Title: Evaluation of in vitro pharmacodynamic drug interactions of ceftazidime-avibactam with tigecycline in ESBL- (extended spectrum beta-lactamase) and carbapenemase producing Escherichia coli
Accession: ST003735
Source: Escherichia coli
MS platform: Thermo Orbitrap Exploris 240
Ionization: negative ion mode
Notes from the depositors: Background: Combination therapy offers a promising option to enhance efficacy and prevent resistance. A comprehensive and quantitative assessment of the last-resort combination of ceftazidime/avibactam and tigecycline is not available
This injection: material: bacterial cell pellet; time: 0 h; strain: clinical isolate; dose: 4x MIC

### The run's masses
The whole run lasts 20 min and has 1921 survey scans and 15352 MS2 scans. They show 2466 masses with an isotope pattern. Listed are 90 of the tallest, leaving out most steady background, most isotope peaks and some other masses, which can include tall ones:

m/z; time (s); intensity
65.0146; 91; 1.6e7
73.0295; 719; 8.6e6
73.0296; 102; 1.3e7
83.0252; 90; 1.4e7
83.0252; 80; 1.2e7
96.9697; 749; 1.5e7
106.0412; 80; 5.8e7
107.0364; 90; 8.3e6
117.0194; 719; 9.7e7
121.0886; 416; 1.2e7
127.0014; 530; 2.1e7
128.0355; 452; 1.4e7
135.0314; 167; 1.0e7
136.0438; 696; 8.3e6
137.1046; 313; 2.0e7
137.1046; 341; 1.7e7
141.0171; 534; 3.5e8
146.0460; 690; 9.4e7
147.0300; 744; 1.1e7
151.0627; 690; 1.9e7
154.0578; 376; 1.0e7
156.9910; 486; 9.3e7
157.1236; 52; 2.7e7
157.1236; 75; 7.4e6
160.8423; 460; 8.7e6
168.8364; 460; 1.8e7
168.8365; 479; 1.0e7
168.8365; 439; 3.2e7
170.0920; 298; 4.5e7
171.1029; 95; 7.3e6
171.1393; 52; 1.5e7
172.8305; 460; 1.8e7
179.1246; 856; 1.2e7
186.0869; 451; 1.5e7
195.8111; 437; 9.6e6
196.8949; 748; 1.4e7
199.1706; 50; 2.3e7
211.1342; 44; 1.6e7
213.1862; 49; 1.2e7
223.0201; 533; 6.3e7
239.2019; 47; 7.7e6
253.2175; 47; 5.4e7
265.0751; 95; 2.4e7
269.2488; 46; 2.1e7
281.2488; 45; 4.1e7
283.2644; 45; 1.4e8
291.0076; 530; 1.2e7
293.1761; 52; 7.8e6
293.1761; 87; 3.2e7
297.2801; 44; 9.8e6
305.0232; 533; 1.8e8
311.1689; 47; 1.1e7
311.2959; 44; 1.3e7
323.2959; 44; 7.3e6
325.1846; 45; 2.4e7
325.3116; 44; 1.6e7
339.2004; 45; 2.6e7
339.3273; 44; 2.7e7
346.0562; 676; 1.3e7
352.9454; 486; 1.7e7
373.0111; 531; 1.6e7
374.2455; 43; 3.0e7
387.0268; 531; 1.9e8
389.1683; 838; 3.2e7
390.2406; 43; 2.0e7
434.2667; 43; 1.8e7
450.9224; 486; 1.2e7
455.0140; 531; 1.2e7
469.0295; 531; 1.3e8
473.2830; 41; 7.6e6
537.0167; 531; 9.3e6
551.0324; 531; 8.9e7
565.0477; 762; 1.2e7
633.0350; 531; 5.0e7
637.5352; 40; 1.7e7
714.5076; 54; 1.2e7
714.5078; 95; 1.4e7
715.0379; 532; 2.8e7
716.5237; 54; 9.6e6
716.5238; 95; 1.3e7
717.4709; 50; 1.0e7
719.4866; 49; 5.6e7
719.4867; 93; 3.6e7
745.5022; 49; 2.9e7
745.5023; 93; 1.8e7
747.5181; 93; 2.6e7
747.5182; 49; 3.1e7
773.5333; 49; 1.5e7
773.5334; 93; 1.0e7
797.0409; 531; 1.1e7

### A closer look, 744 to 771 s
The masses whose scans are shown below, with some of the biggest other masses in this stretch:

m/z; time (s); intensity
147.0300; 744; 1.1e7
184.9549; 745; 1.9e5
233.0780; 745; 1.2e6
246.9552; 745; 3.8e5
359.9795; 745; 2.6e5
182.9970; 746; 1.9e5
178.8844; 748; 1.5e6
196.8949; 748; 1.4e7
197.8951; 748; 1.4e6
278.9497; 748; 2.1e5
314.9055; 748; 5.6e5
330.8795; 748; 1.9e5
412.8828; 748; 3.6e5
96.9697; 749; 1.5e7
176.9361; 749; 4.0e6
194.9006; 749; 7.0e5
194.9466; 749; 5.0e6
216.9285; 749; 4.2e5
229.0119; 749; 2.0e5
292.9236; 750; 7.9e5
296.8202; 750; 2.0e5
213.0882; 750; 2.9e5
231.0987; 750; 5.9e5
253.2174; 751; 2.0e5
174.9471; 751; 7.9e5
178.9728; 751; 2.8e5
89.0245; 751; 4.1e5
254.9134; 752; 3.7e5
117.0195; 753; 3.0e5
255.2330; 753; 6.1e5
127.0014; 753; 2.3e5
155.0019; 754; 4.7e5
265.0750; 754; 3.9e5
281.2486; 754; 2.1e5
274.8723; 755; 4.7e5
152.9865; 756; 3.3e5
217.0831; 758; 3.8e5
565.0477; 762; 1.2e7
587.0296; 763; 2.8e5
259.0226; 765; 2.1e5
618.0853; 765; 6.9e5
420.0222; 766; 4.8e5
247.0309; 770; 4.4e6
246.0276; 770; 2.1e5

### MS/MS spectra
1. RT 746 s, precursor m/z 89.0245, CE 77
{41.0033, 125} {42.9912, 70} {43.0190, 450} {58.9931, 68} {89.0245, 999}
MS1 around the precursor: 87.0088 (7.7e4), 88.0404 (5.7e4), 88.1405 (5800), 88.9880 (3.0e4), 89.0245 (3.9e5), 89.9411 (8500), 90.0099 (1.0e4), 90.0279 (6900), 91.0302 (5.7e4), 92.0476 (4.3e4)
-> Composition C3H5O3-; not identified further.
Peaks: 89.0245 = C3H5O3- precursor | 43.0190 = C2H3O- | 41.0033 = C2HO-

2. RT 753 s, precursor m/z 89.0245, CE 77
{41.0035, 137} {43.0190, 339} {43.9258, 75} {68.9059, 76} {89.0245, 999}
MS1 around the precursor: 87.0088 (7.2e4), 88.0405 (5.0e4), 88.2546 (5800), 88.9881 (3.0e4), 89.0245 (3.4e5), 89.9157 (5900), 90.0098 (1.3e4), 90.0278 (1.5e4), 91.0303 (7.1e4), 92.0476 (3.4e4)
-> Composition C3H5O3-; not identified further.
Peaks: 89.0245 = C3H5O3- precursor | 43.0190 = C2H3O- | 41.0035 = C2HO-

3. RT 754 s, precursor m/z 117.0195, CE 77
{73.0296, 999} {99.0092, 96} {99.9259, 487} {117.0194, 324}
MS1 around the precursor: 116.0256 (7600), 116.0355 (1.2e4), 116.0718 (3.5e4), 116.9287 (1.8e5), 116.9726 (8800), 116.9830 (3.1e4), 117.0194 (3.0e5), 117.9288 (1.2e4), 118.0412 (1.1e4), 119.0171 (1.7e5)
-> Composition C4H5O4-; not identified further.
Peaks: 117.0194 = C4H5O4- precursor | 99.0092 = C4H3O3- | 73.0296 = C3H5O2-

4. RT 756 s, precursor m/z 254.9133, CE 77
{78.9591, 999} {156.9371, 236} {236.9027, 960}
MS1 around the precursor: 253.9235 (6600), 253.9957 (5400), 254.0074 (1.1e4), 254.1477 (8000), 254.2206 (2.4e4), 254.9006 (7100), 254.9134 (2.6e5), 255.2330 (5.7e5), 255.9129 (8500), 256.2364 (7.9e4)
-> Reads as inorganic or metal-containing ion. The spectrum may be mixed.

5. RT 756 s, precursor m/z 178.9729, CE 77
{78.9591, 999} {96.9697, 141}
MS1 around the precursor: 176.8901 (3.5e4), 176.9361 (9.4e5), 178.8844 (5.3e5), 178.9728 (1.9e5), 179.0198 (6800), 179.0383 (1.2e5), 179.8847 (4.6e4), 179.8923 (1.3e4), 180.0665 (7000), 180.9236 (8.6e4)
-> Tentative composition C2H5NaO6P-. This ion alone may not settle the call. The spectrum may be mixed.
Peaks: 96.9697 = H2O4P- | 78.9591 = O3P-

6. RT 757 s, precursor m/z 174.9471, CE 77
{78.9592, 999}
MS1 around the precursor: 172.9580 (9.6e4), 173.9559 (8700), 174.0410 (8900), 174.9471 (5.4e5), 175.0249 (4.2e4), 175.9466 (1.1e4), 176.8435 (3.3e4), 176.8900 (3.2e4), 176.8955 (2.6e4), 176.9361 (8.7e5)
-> Tentative composition CH4O6PS-. A better scan would help confirm this.
Peaks: 78.9592 = O3P-

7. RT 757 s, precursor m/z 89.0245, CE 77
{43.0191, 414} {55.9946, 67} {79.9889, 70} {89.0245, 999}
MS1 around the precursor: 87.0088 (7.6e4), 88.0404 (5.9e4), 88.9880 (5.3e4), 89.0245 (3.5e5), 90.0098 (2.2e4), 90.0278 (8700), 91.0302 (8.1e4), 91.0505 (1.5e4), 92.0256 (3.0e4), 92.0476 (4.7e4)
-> Composition C3H5O3-; not identified further.
Peaks: 89.0245 = C3H5O3- precursor | 43.0191 = C2H3O-

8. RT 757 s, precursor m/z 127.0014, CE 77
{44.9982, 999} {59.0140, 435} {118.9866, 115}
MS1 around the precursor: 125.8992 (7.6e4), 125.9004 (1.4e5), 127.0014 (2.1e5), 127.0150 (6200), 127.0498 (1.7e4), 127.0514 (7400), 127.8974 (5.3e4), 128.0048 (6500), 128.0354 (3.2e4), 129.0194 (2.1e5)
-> Probably not a sample metabolite as such: salt cluster ion, C3H4O4Na-. A better scan would help confirm this.

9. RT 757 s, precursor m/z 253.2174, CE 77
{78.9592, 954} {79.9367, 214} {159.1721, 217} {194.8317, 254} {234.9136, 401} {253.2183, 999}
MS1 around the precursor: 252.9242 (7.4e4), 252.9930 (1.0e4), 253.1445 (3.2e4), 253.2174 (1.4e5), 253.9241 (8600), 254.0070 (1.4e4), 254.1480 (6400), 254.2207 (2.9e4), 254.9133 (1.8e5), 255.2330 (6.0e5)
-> Composition C16H29O2-; not identified further. Much of the strong signal is not assigned to this ion.

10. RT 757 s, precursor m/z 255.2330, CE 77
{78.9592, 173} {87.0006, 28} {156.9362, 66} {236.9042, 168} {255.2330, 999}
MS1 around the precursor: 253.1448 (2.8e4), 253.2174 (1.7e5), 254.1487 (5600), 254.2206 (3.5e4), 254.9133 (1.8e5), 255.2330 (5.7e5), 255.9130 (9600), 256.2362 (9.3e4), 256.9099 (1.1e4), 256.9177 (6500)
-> Tentative composition C16H31O2-.

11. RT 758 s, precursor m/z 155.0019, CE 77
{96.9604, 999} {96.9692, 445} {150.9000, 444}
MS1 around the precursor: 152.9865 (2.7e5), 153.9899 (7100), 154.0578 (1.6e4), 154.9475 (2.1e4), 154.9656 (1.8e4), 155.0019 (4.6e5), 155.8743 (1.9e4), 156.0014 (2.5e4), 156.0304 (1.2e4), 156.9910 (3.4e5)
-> Tentative composition C3H7O5S-.
Peaks: 96.9604 = HO4S-

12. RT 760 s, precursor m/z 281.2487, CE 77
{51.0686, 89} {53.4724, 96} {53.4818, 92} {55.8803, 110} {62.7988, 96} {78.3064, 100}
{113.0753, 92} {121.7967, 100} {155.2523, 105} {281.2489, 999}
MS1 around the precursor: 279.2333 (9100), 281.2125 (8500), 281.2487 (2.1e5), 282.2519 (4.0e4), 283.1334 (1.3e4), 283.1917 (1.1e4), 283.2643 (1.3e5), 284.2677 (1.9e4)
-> Composition C18H33O2-; not identified further. A better scan would help confirm this.

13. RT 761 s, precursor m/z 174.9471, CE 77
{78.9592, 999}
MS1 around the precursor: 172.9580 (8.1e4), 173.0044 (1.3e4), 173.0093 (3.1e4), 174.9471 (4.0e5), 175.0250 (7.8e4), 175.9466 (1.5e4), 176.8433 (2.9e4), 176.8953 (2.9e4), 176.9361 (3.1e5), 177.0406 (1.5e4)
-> Tentative composition CH4O6PS-. A better scan would help confirm this.
Peaks: 78.9592 = O3P-

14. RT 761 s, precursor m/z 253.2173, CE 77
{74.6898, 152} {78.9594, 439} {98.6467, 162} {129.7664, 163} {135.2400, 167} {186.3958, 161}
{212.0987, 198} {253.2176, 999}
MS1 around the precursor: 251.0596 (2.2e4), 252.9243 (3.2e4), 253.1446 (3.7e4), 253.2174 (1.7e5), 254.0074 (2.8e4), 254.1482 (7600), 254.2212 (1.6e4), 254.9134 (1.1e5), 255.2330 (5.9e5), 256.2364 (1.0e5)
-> Composition C16H29O2-; not identified further. A better scan would help confirm this. Much of the strong signal is not assigned to this ion.

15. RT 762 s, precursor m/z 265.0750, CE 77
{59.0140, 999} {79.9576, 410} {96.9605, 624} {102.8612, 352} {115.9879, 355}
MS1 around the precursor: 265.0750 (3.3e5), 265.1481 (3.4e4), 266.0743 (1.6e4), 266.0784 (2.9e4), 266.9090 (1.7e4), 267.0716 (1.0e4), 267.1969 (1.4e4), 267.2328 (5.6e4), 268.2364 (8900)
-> Tentative composition C10H17O6S-.
Peaks: 96.9605 = HO4S- | 59.0140 = C2H3O2-

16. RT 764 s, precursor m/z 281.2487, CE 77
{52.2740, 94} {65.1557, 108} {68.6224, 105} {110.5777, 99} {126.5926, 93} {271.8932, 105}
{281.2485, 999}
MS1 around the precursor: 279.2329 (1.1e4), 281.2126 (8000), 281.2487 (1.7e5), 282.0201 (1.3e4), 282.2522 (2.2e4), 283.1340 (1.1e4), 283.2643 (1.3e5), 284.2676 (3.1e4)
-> Composition C18H33O2-; not identified further. A better scan would help confirm this.

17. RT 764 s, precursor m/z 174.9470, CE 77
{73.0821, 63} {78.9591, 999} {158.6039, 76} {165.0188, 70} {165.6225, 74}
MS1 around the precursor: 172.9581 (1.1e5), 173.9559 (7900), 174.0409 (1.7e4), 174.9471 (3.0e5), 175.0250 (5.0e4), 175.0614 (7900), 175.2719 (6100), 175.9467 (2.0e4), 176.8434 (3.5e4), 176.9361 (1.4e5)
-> Tentative composition CH4O6PS-. A better scan would help confirm this.
Peaks: 78.9591 = O3P-

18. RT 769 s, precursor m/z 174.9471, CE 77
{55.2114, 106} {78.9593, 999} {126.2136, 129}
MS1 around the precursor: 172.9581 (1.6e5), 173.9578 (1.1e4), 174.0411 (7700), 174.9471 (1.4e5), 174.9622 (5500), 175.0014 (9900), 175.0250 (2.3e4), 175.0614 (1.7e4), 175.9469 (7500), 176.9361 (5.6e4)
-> Tentative composition CH4O6PS-. A better scan would help confirm this.
Peaks: 78.9593 = O3P-

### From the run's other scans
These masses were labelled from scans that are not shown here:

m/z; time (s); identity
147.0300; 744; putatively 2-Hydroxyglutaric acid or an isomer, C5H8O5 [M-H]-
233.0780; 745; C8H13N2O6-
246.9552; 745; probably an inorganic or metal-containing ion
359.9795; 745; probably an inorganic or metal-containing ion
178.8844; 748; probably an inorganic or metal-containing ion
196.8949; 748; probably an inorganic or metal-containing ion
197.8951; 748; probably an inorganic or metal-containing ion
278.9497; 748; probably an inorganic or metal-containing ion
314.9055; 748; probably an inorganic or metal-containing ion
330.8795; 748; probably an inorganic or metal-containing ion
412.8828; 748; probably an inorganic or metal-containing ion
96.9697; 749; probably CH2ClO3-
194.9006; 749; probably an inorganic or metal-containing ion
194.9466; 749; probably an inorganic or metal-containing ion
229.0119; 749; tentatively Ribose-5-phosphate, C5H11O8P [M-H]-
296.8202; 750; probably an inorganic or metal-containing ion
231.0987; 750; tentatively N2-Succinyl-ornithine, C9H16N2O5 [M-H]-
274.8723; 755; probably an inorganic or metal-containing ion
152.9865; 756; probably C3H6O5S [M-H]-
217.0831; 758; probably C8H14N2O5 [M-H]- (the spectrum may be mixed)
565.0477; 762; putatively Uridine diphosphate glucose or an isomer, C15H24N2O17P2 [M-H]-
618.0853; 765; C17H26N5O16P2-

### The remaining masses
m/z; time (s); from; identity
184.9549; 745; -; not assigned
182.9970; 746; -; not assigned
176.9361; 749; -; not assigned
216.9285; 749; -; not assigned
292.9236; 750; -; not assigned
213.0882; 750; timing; probably [M-H-H2O]- of the molecule that gives 231.0987 (tentatively N2-Succinyl-ornithine)
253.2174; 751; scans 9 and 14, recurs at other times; probably C16H29O2- (the spectrum may be mixed) (perhaps background, or a peak's tail)
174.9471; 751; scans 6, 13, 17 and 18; tentatively CH4O6PS-
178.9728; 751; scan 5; tentatively C2H5NaO6P- (the spectrum may be mixed)
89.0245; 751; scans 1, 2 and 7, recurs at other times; C3H5O3- (perhaps background, or a peak's tail)
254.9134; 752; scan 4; probably an inorganic or metal-containing ion
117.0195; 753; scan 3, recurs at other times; C4H5O4- (perhaps background, or a peak's tail)
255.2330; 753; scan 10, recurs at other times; tentatively C16H31O2- (perhaps background, or a peak's tail)
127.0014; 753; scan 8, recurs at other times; probably a salt cluster ion (perhaps background, or a peak's tail)
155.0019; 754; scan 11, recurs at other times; tentatively C3H7O5S- (perhaps background, or a peak's tail)
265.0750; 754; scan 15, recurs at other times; tentatively C10H17O6S- (perhaps background, or a peak's tail)
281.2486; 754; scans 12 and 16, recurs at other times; probably C18H33O2- (perhaps background, or a peak's tail)
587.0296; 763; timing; probably [M+Na-2H]- of the molecule that gives 565.0477 (putatively Uridine diphosphate glucose or an isomer)
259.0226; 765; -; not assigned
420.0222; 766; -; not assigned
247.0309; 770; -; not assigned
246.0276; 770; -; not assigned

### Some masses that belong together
- At 750 s, 2 masses probably come from one molecule, tentatively N2-Succinyl-ornithine (C9H16N2O5): 231.0987 [M-H]- and 213.0882 [M-H-H2O]-.
- At 762 s, 2 masses probably come from one molecule, putatively Uridine diphosphate glucose or an isomer (C15H24N2O17P2): 565.0477 [M-H]- and 587.0296 [M+Na-2H]-.